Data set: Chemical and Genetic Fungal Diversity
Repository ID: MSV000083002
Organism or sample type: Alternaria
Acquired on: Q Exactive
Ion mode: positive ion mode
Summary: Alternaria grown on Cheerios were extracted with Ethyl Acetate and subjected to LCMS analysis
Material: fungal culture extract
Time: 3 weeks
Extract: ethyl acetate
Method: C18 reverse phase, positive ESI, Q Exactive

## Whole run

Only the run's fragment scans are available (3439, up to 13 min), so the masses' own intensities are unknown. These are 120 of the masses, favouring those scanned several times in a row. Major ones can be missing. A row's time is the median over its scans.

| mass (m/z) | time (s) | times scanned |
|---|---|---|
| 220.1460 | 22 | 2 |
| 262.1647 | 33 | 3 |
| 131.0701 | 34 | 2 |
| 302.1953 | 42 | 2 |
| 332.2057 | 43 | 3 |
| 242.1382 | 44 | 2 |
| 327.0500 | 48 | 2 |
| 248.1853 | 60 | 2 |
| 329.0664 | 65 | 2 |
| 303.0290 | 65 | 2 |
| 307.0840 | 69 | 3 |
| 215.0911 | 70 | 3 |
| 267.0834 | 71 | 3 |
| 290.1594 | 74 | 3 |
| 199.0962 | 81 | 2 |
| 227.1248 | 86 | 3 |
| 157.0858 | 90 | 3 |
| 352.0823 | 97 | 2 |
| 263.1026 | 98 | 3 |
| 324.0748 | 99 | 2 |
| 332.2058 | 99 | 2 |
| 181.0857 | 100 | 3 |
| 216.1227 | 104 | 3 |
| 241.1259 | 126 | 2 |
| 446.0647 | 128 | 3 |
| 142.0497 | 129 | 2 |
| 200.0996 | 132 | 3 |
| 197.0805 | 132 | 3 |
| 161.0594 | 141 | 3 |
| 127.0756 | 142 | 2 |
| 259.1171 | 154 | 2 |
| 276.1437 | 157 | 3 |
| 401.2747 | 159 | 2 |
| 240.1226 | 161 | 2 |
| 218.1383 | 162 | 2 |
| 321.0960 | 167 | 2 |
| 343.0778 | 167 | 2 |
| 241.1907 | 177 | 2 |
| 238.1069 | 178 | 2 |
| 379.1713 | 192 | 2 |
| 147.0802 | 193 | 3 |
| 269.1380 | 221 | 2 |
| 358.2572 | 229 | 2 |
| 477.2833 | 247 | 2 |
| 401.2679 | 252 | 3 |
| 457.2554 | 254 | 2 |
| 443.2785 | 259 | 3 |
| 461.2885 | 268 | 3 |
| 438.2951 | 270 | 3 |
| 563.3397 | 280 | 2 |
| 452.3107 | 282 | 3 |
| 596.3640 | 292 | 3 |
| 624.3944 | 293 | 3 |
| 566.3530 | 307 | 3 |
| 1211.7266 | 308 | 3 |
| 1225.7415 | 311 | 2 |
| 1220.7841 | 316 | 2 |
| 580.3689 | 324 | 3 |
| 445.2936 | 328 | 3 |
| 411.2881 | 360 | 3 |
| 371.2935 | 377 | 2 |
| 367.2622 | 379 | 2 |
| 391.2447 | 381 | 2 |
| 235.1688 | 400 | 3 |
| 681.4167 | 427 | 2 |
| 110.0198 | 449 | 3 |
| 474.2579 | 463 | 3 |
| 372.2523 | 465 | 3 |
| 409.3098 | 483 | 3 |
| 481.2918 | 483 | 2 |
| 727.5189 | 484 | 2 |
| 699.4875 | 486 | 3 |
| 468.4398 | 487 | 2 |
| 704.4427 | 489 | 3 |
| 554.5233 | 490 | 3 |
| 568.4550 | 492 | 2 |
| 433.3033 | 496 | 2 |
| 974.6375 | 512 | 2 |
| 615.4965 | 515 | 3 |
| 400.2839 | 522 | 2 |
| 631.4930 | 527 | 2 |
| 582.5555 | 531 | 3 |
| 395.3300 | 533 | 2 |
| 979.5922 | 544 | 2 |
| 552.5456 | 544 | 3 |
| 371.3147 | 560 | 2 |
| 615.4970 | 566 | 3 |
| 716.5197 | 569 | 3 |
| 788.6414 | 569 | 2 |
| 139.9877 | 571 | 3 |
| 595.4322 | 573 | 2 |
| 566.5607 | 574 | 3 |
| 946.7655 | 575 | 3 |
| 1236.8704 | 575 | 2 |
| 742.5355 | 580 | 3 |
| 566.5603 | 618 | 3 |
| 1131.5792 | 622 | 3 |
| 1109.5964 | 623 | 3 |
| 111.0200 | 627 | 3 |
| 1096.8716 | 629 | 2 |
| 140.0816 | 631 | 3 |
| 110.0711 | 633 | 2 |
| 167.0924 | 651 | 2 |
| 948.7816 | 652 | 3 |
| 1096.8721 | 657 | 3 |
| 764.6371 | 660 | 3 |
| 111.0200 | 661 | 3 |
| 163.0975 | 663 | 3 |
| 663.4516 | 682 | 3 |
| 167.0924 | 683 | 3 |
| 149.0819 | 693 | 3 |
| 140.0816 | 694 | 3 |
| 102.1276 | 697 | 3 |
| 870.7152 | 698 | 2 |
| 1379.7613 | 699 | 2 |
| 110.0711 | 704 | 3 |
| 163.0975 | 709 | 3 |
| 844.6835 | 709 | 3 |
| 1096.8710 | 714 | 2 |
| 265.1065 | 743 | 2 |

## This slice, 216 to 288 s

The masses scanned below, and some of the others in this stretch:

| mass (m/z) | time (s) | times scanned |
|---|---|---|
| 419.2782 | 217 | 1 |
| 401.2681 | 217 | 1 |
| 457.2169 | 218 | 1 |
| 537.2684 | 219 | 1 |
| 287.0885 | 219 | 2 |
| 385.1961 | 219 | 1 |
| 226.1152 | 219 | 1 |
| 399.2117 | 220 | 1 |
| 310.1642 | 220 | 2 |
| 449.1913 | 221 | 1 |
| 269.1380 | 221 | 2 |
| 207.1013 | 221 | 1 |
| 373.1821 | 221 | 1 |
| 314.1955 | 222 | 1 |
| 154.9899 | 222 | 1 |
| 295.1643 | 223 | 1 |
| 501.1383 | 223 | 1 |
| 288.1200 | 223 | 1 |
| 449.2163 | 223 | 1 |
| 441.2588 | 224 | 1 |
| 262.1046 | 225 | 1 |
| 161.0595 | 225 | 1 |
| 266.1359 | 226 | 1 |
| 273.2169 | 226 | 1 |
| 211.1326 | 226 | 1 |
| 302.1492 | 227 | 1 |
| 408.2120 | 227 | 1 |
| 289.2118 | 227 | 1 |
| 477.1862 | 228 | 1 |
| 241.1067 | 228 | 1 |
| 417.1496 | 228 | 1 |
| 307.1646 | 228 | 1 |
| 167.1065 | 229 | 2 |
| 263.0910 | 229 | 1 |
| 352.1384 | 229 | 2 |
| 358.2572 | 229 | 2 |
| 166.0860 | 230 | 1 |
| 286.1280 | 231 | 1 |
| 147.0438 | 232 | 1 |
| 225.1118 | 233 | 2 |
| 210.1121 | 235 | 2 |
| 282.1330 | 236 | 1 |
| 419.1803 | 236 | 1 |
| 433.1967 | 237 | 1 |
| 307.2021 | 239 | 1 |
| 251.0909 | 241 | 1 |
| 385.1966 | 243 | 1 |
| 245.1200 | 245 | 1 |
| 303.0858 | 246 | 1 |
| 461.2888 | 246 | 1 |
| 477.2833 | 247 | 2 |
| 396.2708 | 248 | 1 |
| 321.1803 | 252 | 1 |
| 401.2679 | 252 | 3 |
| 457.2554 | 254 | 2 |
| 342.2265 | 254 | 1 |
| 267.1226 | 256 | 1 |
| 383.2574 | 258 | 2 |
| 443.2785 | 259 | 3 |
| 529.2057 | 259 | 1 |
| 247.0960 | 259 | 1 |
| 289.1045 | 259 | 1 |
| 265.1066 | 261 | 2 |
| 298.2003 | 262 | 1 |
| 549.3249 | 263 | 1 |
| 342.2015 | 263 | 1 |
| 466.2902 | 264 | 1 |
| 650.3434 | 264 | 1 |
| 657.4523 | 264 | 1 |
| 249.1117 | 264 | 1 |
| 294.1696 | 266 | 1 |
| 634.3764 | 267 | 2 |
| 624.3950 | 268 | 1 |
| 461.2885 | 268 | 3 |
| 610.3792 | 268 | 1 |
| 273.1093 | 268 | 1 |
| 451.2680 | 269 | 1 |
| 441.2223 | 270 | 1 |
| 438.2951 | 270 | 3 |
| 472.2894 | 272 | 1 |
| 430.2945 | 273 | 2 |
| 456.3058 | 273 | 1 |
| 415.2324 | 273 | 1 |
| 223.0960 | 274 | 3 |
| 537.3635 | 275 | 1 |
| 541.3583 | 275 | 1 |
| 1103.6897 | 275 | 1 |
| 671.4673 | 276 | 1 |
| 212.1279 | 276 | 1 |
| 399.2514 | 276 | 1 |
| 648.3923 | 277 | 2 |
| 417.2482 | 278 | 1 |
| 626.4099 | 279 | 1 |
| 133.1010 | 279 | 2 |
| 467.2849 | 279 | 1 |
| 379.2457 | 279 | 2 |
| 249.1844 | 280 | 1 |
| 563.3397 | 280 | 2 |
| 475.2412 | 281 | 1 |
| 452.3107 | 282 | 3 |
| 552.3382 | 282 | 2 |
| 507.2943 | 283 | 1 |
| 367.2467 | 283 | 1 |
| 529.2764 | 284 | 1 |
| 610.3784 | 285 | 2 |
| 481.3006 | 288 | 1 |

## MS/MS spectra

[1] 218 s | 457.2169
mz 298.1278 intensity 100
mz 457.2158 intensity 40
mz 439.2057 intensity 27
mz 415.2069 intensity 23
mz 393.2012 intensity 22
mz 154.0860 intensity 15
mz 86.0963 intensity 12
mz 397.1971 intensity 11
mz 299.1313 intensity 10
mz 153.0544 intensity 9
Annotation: C21H33N2O9+; most likely C21H32N2O9 as [M+H]+. No structure assigned.
Peaks: 457.2158 C21H33N2O9+ precursor; 439.2057 C21H31N2O8+; 415.2069 C19H31N2O8+; 397.1971 C19H29N2O7+; 393.2012 C20H29N2O6+; 298.1278 C14H20NO6+; 154.0860 C8H12NO2+; 153.0544 C8H9O3+; 86.0963 C5H12N+

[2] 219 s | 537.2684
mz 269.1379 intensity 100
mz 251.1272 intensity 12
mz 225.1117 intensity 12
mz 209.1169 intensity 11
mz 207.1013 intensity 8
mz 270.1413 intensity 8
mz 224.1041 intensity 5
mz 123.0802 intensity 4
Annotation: The ion is C28H41O10+. Class: Pyrans.
Peaks: 269.1379 C14H21O5+; 251.1272 C14H19O4+; 225.1117 C12H17O4+; 209.1169 C12H17O3+; 207.1013 C12H15O3+; 123.0802 C8H11O+

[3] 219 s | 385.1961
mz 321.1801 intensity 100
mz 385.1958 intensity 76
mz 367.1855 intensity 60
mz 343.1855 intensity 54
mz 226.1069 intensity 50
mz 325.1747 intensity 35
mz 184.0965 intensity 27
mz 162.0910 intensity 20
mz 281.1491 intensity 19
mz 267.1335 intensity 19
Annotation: C18H29N2O7+; most likely C18H28N2O7 as [M+H]+. No structure assigned.
Peaks: 385.1958 C18H29N2O7+ precursor; 367.1855 C18H27N2O6+; 343.1855 C16H27N2O6+; 325.1747 C16H25N2O5+; 321.1801 C17H25N2O4+; 281.1491 C14H21N2O4+; 267.1335 C13H19N2O4+; 226.1069 C11H16NO4+; 184.0965 C9H14NO3+; 162.0910 C10H12NO+

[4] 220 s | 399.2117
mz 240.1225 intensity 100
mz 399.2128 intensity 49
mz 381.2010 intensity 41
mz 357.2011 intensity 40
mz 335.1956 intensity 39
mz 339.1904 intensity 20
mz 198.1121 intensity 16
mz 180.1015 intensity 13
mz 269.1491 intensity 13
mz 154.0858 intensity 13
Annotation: C19H31N2O7+; most likely C19H30N2O7 as [M+H]+. No structure assigned.
Peaks: 399.2128 C19H31N2O7+ precursor; 381.2010 C19H29N2O6+; 357.2011 C17H29N2O6+; 339.1904 C17H27N2O5+; 335.1956 C18H27N2O4+; 269.1491 C13H21N2O4+; 240.1225 C12H18NO4+; 198.1121 C10H16NO3+; 180.1015 C10H14NO2+; 154.0858 C8H12NO2+

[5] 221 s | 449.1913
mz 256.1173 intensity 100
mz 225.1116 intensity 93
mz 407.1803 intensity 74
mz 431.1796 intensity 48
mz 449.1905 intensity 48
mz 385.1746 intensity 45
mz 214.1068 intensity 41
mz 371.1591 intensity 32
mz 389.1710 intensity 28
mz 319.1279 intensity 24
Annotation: C22H29N2O8+; most likely C22H28N2O8 as [M+H]+. No structure assigned.
Peaks: 449.1905 C22H29N2O8+ precursor; 431.1796 C22H27N2O7+; 407.1803 C20H27N2O7+; 389.1710 C20H25N2O6+; 385.1746 C21H25N2O5+; 371.1591 C20H23N2O5+; 319.1279 C16H19N2O5+; 256.1173 C12H18NO5+; 225.1116 C12H17O4+; 214.1068 C10H16NO4+

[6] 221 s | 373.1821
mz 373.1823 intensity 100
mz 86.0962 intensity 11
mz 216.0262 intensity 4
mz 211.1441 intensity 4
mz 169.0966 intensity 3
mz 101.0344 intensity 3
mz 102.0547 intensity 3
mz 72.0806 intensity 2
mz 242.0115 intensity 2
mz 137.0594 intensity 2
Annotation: Fragments with one fitting formula: 169.0966 C8H13N2O2+, 102.0547 C4H8NO2+, 101.0344 C3H5N2O2+, 86.0962 C5H12N+, 72.0806 C4H10N+.

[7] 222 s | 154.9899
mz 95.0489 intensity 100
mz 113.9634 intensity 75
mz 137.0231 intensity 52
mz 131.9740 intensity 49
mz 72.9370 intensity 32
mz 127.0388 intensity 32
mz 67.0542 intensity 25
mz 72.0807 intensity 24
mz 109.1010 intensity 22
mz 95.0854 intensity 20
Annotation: Probably not a sample metabolite as such: iron adduct ion, FeC4H7N2O+. A better scan would help confirm this.

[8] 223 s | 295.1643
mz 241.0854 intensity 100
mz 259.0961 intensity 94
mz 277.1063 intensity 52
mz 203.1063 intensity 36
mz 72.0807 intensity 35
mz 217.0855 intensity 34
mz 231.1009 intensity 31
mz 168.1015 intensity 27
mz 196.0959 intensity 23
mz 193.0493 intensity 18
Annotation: Ion formula probably C15H23N2O4+. A better scan would help confirm this.

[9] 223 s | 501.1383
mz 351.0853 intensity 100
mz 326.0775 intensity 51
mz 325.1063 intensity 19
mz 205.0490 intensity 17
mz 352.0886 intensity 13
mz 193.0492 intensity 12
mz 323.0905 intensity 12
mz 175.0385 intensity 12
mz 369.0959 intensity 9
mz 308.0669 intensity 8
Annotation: C25H25O11+; most likely C25H24O11 as [M+H]+. No structure assigned.
Peaks: 369.0959 C20H17O7+; 351.0853 C20H15O6+; 326.0775 C18H14O6+•; 325.1063 C19H17O5+; 323.0905 C19H15O5+; 205.0490 C11H9O4+; 193.0492 C10H9O4+; 175.0385 C10H7O3+

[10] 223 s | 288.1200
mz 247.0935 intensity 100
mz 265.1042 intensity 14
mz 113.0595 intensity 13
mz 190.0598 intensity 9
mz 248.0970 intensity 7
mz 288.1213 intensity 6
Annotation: Fragments with one fitting formula: 113.0595 C6H9O2+. Formula candidates: C9H23NO7P+, score 0.38; C14H19NNaO4+, score 0.13.

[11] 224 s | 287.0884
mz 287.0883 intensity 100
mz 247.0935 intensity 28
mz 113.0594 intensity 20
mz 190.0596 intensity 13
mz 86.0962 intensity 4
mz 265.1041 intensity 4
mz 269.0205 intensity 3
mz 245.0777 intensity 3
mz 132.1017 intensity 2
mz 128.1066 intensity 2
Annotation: Fragments with one fitting formula: 132.1017 C6H14NO2+, 128.1066 C7H14NO+, 113.0594 C6H9O2+, 86.0962 C5H12N+.

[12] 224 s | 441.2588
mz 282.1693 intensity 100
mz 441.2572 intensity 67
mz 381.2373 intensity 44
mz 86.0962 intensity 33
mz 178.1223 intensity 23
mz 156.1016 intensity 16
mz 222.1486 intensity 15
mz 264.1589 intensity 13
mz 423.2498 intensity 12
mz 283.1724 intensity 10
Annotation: C22H37N2O7+ fits the precursor's mass; [M+H]+ of C22H36N2O7. Structure not assigned.
Peaks: 441.2572 C22H37N2O7+ precursor; 381.2373 C20H33N2O5+; 282.1693 C15H24NO4+; 264.1589 C15H22NO3+; 222.1486 C13H20NO2+; 178.1223 C11H16NO+; 156.1016 C8H14NO2+; 86.0962 C5H12N+

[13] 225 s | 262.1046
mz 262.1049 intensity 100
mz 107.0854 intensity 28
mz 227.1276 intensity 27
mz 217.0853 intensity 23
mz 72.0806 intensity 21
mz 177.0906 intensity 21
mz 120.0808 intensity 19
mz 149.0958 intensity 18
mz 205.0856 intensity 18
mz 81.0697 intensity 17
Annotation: Ion formula probably C12H17NNaO4+. A better scan would help confirm this.
Peaks: 262.1049 C12H17NNaO4+ precursor; 205.0856 C12H13O3+; 177.0906 C11H13O2+; 149.0958 C10H13O+; 120.0808 C8H10N+; 107.0854 C8H11+; 81.0697 C6H9+; 72.0806 C4H10N+
Structure candidates for C12H17NO4 [M+Na]+, most likely first: Methyldopate, CCOC(=O)C(C)(N)Cc1ccc(O)c(O)c1 (0.19); something else (0.81)

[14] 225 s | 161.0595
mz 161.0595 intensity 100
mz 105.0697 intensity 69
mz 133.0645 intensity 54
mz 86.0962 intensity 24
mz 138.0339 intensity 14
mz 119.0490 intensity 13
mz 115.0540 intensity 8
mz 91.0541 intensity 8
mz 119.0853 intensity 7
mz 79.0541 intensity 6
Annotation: Mass differences fit CO to 133.0645, C2H2O to 119.0490, CH2O2 to 115.0540. Fragments with one fitting formula: 115.0540 C9H7+, 105.0697 C8H9+, 91.0541 C7H7+, 86.0962 C5H12N+, 79.0541 C6H7+.

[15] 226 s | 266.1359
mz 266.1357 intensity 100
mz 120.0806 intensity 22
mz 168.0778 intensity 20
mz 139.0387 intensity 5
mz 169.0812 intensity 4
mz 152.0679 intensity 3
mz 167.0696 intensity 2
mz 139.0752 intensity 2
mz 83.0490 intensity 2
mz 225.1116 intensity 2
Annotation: C12H21NNaO4+; most likely C12H21NO4 as [M+Na]+. No structure assigned. This ion alone may not settle the call.
Peaks: 266.1357 C12H21NNaO4+ precursor; 225.1116 C12H17O4+; 167.0696 C9H11O3+; 152.0679 C6H11NNaO2+; 139.0752 C8H11O2+; 139.0387 C7H7O3+; 120.0806 C8H10N+; 83.0490 C5H7O+

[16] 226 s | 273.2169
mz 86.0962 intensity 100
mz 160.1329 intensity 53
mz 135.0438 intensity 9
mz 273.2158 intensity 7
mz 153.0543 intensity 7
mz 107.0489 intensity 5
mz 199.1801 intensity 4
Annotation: C14H29N2O3+; most likely C14H28N2O3 as [M+H]+. No structure assigned.
Peaks: 273.2158 C14H29N2O3+ precursor; 199.1801 C11H23N2O+; 160.1329 C8H18NO2+; 135.0438 C8H7O2+; 107.0489 C7H7O+; 86.0962 C5H12N+

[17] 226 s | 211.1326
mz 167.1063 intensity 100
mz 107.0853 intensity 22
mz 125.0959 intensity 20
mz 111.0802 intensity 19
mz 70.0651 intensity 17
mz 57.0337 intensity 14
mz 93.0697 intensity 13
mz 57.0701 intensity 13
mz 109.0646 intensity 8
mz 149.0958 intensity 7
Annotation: Fragments with one fitting formula: 149.0958 C10H13O+, 125.0959 C8H13O+, 111.0802 C7H11O+, 109.0646 C7H9O+, 107.0853 C8H11+, 93.0697 C7H9+, 57.0701 C4H9+, 57.0337 C3H5O+.

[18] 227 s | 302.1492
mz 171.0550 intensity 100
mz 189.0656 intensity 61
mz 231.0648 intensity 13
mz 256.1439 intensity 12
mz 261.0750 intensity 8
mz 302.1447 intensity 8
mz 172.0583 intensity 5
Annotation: C16H20N3O3+; most likely C16H19N3O3 as [M+H]+. No structure assigned.
Peaks: 256.1439 C15H18N3O+; 189.0656 C10H9N2O2+; 171.0550 C10H7N2O+

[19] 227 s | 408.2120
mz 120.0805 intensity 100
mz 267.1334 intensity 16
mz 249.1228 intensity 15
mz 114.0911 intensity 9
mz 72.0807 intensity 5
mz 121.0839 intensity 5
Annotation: C20H30N3O6+; most likely C20H29N3O6 as [M+H]+. No structure assigned.
Peaks: 267.1334 C13H19N2O4+; 249.1228 C13H17N2O3+; 120.0805 C8H10N+; 114.0911 C6H12NO+; 72.0807 C4H10N+
Structure candidates for C20H29N3O6 [M+H]+, most likely first: CC(=O)NC(C(=O)NC(Cc1ccccc1)C(=O)NC(C(=O)O)C(C)O)C(C)C (in silico) (0.15); something else (0.85)

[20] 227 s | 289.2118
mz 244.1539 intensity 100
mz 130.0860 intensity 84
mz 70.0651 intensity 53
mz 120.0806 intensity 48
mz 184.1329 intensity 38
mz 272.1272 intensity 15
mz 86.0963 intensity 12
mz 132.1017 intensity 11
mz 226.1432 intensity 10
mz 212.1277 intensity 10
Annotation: Ion formula probably C14H29N2O4+.
Peaks: 244.1539 C12H22NO4+; 226.1432 C12H20NO3+; 212.1277 C11H18NO3+; 184.1329 C10H18NO2+; 132.1017 C6H14NO2+; 130.0860 C6H12NO2+; 120.0806 C8H10N+; 86.0963 C5H12N+; 70.0651 C4H8N+

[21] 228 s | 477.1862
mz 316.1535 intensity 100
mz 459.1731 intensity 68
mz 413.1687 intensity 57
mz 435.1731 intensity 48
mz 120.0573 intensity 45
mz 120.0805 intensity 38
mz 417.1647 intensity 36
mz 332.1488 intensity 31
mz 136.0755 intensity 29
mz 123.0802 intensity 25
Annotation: Mass differences fit C2H4O2 to 417.1647. Fragments with one fitting formula: 136.0755 C8H10NO+, 123.0802 C8H11O+, 120.0805 C8H10N+.

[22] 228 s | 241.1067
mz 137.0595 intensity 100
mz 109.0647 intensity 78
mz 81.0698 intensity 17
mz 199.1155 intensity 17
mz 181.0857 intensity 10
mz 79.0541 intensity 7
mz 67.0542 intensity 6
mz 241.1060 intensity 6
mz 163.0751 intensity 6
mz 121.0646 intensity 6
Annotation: C12H17O5+; most likely C12H16O5 as [M+H]+. No structure assigned.
Peaks: 241.1060 C12H17O5+ precursor; 181.0857 C10H13O3+; 163.0751 C10H11O2+; 137.0595 C8H9O2+; 121.0646 C8H9O+; 109.0647 C7H9O+; 81.0698 C6H9+; 79.0541 C6H7+; 67.0542 C5H7+

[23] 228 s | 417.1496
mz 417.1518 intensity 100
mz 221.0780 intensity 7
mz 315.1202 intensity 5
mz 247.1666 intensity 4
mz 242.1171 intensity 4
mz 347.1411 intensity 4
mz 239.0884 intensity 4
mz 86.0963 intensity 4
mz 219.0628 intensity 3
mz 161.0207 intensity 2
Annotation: Fragments with one fitting formula: 86.0963 C5H12N+.

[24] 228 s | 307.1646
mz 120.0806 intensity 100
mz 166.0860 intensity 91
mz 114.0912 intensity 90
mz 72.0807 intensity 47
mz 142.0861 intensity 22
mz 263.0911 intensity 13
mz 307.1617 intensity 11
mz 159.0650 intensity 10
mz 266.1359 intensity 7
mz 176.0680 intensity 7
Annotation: Tentatively Acetyl-valyl-phenylalanine, CC(=O)NC(C(=O)NC(Cc1ccccc1)C(=O)O)C(C)C or a related isomer (C16H22N2O4, [M+H]+).
Peaks: 307.1617 C16H23N2O4+ precursor; 166.0860 C9H12NO2+; 159.0650 C7H11O4+; 142.0861 C7H12NO2+; 120.0806 C8H10N+; 114.0912 C6H12NO+; 72.0807 C4H10N+

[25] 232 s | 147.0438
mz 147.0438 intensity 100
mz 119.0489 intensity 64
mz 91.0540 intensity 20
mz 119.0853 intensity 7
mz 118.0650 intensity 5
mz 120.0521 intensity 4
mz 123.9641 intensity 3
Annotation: The ion is C9H7O2+. A better scan would help confirm this.
Peaks: 147.0438 C9H7O2+ precursor; 119.0489 C8H7O+; 91.0540 C7H7+

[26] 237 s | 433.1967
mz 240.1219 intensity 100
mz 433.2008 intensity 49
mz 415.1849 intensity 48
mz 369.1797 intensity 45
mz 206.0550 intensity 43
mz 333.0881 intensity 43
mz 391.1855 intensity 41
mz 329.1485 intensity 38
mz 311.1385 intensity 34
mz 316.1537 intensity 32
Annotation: C22H29N2O7+; most likely C22H28N2O7 as [M+H]+. No structure assigned.
Peaks: 433.2008 C22H29N2O7+ precursor; 415.1849 C22H27N2O6+; 391.1855 C20H27N2O6+; 369.1797 C21H25N2O4+; 329.1485 C18H21N2O4+; 316.1537 C18H22NO4+; 311.1385 C18H19N2O3+; 240.1219 C12H18NO4+

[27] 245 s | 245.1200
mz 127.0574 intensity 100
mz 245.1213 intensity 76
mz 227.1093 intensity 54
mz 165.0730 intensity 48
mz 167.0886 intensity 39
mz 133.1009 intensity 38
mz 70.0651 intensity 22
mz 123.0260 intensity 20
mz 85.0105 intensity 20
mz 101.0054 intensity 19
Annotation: Level 4: C12H21O3S+.
Peaks: 245.1213 C12H21O3S+ precursor; 227.1093 C12H19O2S+; 167.0886 C10H15S+; 165.0730 C10H13S+; 133.1009 C10H13+; 127.0574 C7H11S+; 123.0260 C7H7S+; 101.0054 C4H5OS+; 85.0105 C4H5S+

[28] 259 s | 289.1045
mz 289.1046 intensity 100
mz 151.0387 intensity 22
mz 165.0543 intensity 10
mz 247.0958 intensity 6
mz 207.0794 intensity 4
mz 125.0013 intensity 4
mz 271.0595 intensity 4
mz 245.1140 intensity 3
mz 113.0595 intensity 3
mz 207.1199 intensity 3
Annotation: Ion formula probably C14H18NaO5+. This ion alone may not settle the call.
Peaks: 289.1046 C14H18NaO5+ precursor; 247.0958 C14H15O4+; 245.1140 C13H18NaO3+; 165.0543 C9H9O3+; 151.0387 C8H7O3+; 113.0595 C6H9O2+

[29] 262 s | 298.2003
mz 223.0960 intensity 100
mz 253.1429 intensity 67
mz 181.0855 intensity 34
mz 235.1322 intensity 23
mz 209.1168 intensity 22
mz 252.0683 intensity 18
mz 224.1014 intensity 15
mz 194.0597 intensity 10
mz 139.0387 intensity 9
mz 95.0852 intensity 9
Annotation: C16H28NO4+; most likely C16H24O4 as [M+NH4]+. No structure assigned.
Peaks: 253.1429 C14H21O4+; 235.1322 C14H19O3+; 209.1168 C12H17O3+; 181.0855 C10H13O3+; 139.0387 C7H7O3+; 95.0852 C7H11+

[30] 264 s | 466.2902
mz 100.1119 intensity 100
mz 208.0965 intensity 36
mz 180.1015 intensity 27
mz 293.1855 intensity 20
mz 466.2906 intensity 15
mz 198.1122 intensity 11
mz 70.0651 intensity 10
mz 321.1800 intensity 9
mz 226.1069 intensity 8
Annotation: Ion formula probably C24H40N3O6+.
Peaks: 466.2906 C24H40N3O6+ precursor; 321.1800 C17H25N2O4+; 293.1855 C16H25N2O3+; 226.1069 C11H16NO4+; 208.0965 C11H14NO3+; 198.1122 C10H16NO3+; 180.1015 C10H14NO2+; 100.1119 C6H14N+; 70.0651 C4H8N+

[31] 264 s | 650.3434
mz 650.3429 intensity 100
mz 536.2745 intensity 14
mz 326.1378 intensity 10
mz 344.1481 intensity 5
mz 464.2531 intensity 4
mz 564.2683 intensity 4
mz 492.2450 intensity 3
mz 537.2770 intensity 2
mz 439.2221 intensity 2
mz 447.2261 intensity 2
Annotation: Formula candidates: C36H48N3O8+, score 0.09.

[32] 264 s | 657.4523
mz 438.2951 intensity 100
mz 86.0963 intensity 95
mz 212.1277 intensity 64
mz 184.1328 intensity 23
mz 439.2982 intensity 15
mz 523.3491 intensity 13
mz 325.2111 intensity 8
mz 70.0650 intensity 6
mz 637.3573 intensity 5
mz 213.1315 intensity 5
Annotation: Ion formula probably C32H61N6O8+.
Peaks: 523.3491 C27H47N4O6+; 438.2951 C23H40N3O5+; 325.2111 C17H29N2O4+; 212.1277 C11H18NO3+; 184.1328 C10H18NO2+; 86.0963 C5H12N+; 70.0650 C4H8N+

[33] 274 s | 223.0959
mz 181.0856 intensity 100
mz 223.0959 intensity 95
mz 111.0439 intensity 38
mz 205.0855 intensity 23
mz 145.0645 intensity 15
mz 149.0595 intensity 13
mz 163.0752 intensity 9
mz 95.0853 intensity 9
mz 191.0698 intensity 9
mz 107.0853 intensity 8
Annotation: The ion is C12H15O4+.
Peaks: 223.0959 C12H15O4+ precursor; 205.0855 C12H13O3+; 191.0698 C11H11O3+; 181.0856 C10H13O3+; 163.0752 C10H11O2+; 149.0595 C9H9O2+; 145.0645 C10H9O+; 111.0439 C6H7O2+; 107.0853 C8H11+; 95.0853 C7H11+

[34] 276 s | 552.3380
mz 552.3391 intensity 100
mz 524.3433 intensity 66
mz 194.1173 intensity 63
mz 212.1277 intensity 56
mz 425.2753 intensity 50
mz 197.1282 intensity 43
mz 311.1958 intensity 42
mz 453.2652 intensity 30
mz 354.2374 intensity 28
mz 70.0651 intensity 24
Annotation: C27H46N5O7+; most likely C27H45N5O7 as [M+H]+. No structure assigned. Class: Peptidomimetics.
Peaks: 552.3391 C27H46N5O7+ precursor; 524.3433 C26H46N5O6+; 425.2753 C21H37N4O5+; 354.2374 C18H32N3O4+; 311.1958 C16H27N2O4+; 212.1277 C11H18NO3+; 197.1282 C10H17N2O2+; 194.1173 C11H16NO2+; 70.0651 C4H8N+

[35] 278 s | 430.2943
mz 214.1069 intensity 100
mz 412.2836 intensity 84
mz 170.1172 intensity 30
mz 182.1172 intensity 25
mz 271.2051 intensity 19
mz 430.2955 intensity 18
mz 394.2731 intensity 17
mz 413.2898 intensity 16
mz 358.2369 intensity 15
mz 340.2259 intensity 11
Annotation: C26H39NO4, [M+H]+, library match (level 2). SMILES CC1(C2C=CC3CC(C)CC(C)C3C2C(=O)c2c(O)c(C(C)CC)n(C)c2O)OC1C Isomers are not excluded.
Peaks: 430.2955 C26H40NO4+ precursor; 412.2836 C26H38NO3+; 394.2731 C26H36NO2+; 358.2369 C22H32NO3+ (piece *C1C=CC2CC(C)CC(C)C2C1C(=O)c1c(O)c(C(C)CC)n(C)c1O); 340.2259 C22H30NO2+; 214.1069 C10H16NO4+; 182.1172 C10H16NO2+; 170.1172 C9H16NO2+ (piece *c1c(O)c(C(C)CC)n(C)c1O)

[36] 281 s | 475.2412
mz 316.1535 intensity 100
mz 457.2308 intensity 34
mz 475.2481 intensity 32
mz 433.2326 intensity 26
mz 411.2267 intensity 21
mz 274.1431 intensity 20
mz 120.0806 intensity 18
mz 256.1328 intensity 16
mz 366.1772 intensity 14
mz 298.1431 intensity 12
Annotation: Mass differences fit H2O to 457.2308, CH2O2 + H2O to 411.2267. Fragments with one fitting formula: 120.0806 C8H10N+. Formula candidates: C25H35N2O7+, score 0.35.

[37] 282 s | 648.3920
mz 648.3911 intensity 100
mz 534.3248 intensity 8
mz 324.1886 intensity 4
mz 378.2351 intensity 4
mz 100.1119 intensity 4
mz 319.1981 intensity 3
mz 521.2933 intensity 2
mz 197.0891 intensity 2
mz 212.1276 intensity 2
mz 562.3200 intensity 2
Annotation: C31H55N5NaO8+; most likely C31H55N5O8 as [M+Na]+. No structure assigned.
Peaks: 648.3911 C31H55N5NaO8+ precursor; 562.3200 C26H45N5NaO7+; 534.3248 C25H45N5NaO6+; 521.2933 C24H42N4NaO7+; 324.1886 C14H27N3NaO4+; 212.1276 C11H18NO3+; 197.0891 C7H14N2NaO3+; 100.1119 C6H14N+

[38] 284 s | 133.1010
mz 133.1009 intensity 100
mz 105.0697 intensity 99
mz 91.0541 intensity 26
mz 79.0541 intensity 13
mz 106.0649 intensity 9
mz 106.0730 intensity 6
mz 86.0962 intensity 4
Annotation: The ion is C10H13+.
Peaks: 133.1009 C10H13+ precursor; 105.0697 C8H9+; 91.0541 C7H7+; 79.0541 C6H7+

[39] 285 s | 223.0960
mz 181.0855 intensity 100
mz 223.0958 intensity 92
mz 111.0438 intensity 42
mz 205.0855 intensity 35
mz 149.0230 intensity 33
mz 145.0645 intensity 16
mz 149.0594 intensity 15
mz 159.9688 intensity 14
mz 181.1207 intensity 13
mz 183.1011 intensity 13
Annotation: The ion is C12H15O4+.
Peaks: 223.0958 C12H15O4+ precursor; 205.0855 C12H13O3+; 181.0855 C10H13O3+; 149.0594 C9H9O2+; 149.0230 C8H5O3+; 145.0645 C10H9O+; 111.0438 C6H7O2+

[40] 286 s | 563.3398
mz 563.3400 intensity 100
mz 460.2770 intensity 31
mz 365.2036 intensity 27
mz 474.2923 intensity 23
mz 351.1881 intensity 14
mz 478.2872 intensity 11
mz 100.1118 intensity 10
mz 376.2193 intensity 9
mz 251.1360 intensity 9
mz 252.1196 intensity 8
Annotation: C27H48N4NaO7+; most likely C27H48N4O7 as [M+Na]+. No structure assigned.
Peaks: 563.3400 C27H48N4NaO7+ precursor; 478.2872 C23H41N3NaO6+; 474.2923 C24H41N3NaO5+; 460.2770 C23H39N3NaO5+; 376.2193 C18H31N3NaO4+; 351.1881 C16H28N2NaO5+; 252.1196 C11H19NNaO4+; 251.1360 C11H20N2NaO3+; 100.1118 C6H14N+

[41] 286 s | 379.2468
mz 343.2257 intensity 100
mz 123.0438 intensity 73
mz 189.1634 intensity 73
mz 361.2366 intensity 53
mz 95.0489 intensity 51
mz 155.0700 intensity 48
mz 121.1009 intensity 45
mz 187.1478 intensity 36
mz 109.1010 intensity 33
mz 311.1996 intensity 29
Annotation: The ion is C22H35O5+. Class: Prenol lipids.
Peaks: 361.2366 C22H33O4+; 343.2257 C22H31O3+; 311.1996 C21H27O2+; 189.1634 C14H21+; 187.1478 C14H19+; 155.0700 C8H11O3+; 123.0438 C7H7O2+; 121.1009 C9H13+; 109.1010 C8H13+; 95.0489 C6H7O+

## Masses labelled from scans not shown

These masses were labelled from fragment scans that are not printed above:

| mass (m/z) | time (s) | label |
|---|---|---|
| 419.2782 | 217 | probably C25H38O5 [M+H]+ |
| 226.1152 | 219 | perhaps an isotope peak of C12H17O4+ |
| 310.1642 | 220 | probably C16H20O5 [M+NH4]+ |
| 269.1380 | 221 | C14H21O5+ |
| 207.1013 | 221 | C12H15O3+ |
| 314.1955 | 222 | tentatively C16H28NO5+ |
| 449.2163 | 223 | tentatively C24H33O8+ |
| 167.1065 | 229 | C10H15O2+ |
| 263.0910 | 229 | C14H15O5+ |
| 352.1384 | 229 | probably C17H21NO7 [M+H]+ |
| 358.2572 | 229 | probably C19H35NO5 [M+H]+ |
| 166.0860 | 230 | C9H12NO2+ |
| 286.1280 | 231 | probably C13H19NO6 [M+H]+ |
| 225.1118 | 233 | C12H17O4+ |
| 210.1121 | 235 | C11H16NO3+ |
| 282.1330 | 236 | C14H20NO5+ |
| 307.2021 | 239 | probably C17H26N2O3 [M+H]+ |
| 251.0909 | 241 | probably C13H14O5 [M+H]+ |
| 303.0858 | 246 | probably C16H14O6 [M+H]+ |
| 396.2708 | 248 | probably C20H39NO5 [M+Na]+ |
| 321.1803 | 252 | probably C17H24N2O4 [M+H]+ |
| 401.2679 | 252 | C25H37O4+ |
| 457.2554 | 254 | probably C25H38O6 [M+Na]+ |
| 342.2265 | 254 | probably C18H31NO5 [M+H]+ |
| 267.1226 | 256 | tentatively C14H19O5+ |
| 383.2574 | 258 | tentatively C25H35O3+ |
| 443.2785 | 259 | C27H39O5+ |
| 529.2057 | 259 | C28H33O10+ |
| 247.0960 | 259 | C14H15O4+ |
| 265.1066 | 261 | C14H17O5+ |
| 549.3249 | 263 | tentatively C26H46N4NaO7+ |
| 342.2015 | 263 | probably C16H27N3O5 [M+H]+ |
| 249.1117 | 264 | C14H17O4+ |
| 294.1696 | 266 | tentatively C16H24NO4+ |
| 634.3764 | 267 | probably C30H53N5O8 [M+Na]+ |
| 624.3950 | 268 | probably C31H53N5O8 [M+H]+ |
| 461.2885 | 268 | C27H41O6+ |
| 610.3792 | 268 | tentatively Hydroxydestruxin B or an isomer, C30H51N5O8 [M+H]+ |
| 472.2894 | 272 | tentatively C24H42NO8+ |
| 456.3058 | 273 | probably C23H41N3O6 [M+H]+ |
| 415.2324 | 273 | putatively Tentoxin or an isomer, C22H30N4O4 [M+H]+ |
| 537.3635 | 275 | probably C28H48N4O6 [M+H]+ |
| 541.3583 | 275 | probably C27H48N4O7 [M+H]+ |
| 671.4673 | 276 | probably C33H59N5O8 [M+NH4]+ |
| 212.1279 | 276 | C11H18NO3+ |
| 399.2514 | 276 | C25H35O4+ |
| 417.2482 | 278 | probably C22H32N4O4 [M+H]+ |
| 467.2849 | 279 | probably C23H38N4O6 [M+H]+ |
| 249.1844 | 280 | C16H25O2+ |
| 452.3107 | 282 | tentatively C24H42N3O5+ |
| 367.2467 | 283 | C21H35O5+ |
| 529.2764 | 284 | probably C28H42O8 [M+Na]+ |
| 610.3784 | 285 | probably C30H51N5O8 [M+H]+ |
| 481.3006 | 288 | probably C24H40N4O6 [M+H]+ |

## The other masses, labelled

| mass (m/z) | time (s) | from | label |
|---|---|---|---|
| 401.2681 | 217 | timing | probably [M+H-H2O]+ of the molecule that gives 419.2782 (C25H38O5) |
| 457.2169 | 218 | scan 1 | probably C21H32N2O9 [M+H]+ |
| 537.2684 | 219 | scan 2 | C28H41O10+ |
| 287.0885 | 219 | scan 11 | not assigned |
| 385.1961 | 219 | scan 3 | probably C18H28N2O7 [M+H]+ |
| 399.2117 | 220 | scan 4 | probably C19H30N2O7 [M+H]+ |
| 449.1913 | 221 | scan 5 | probably C22H28N2O8 [M+H]+ |
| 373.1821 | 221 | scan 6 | not assigned |
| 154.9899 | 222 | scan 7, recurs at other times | probably an iron adduct ion (perhaps background, or a peak's tail) |
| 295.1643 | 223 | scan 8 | tentatively C15H23N2O4+ |
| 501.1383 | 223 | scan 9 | probably C25H24O11 [M+H]+ |
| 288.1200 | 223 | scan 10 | not assigned |
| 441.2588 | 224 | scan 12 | probably C22H36N2O7 [M+H]+ |
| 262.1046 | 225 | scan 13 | tentatively C12H17NNaO4+ |
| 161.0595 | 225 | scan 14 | not assigned |
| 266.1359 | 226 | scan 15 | probably C12H21NO4 [M+Na]+ |
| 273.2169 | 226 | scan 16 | probably C14H28N2O3 [M+H]+ |
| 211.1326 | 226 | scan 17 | not assigned |
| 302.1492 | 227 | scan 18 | probably C16H19N3O3 [M+H]+ |
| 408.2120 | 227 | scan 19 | probably C20H29N3O6 [M+H]+ |
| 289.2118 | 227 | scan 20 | tentatively C14H29N2O4+ |
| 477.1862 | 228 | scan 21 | not assigned |
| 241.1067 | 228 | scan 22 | probably C12H16O5 [M+H]+ |
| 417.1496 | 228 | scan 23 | not assigned |
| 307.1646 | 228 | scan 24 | tentatively Acetyl-valyl-phenylalanine or an isomer, C16H22N2O4 [M+H]+ |
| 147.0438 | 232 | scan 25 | probably C9H7O2+ |
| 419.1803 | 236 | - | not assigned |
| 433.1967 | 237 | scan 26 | probably C22H28N2O7 [M+H]+ |
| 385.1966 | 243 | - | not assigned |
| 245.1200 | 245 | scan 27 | C12H21O3S+ |
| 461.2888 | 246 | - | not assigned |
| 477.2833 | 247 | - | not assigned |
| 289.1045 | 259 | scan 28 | tentatively C14H18NaO5+ |
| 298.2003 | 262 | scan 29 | probably C16H24O4 [M+NH4]+ |
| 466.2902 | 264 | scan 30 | tentatively C24H40N3O6+ |
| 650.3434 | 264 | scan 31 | not assigned |
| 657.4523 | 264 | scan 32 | tentatively C32H61N6O8+ |
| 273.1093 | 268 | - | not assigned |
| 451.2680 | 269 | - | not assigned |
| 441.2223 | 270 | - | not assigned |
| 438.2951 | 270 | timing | probably [M+H-H2O]+ of the molecule that gives 456.3058 (C23H41N3O6) |
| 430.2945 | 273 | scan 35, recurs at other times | putatively CCC(C)c1c(O)c(C(=O)C2C3C(C)CC(C)CC3C=CC2C2(C)OC2C)c(O)n1C, C26H39NO4 [M+H]+ (perhaps background, or a peak's tail) |
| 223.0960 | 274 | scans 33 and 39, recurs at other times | C12H15O4+ (perhaps background, or a peak's tail) |
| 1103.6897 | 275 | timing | probably [2M+Na]+ of the molecule that gives 541.3583 (C27H48N4O7) |
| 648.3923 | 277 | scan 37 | probably C31H55N5O8 [M+Na]+ |
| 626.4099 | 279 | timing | probably [M+H]+ of the molecule that gives 648.3923 (C31H55N5O8) |
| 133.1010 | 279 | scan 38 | C10H13+ |
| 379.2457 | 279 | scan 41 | C22H35O5+ |
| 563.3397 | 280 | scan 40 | probably C27H48N4O7 [M+Na]+ |
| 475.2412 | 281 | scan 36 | not assigned |
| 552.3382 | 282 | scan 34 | probably C27H45N5O7 [M+H]+ |
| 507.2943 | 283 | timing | probably [M+H]+ of the molecule that gives 529.2764 (C28H42O8) |

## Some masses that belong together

- At 217 s, 2 masses probably come from one molecule, C25H38O5: 419.2782 [M+H]+ and 401.2681 [M+H-H2O]+.
- At 273 s, 2 masses probably come from one molecule, C23H41N3O6: 456.3058 [M+H]+ and 438.2951 [M+H-H2O]+.
- At 275 s, 2 masses probably come from one molecule, C27H48N4O7: 541.3583 [M+H]+ and 1103.6897 [2M+Na]+.
- At 277 s, 2 masses probably come from one molecule, C31H55N5O8: 648.3923 [M+Na]+ and 626.4099 [M+H]+.
- At 284 s, 2 masses probably come from one molecule, C28H42O8: 529.2764 [M+Na]+ and 507.2943 [M+H]+.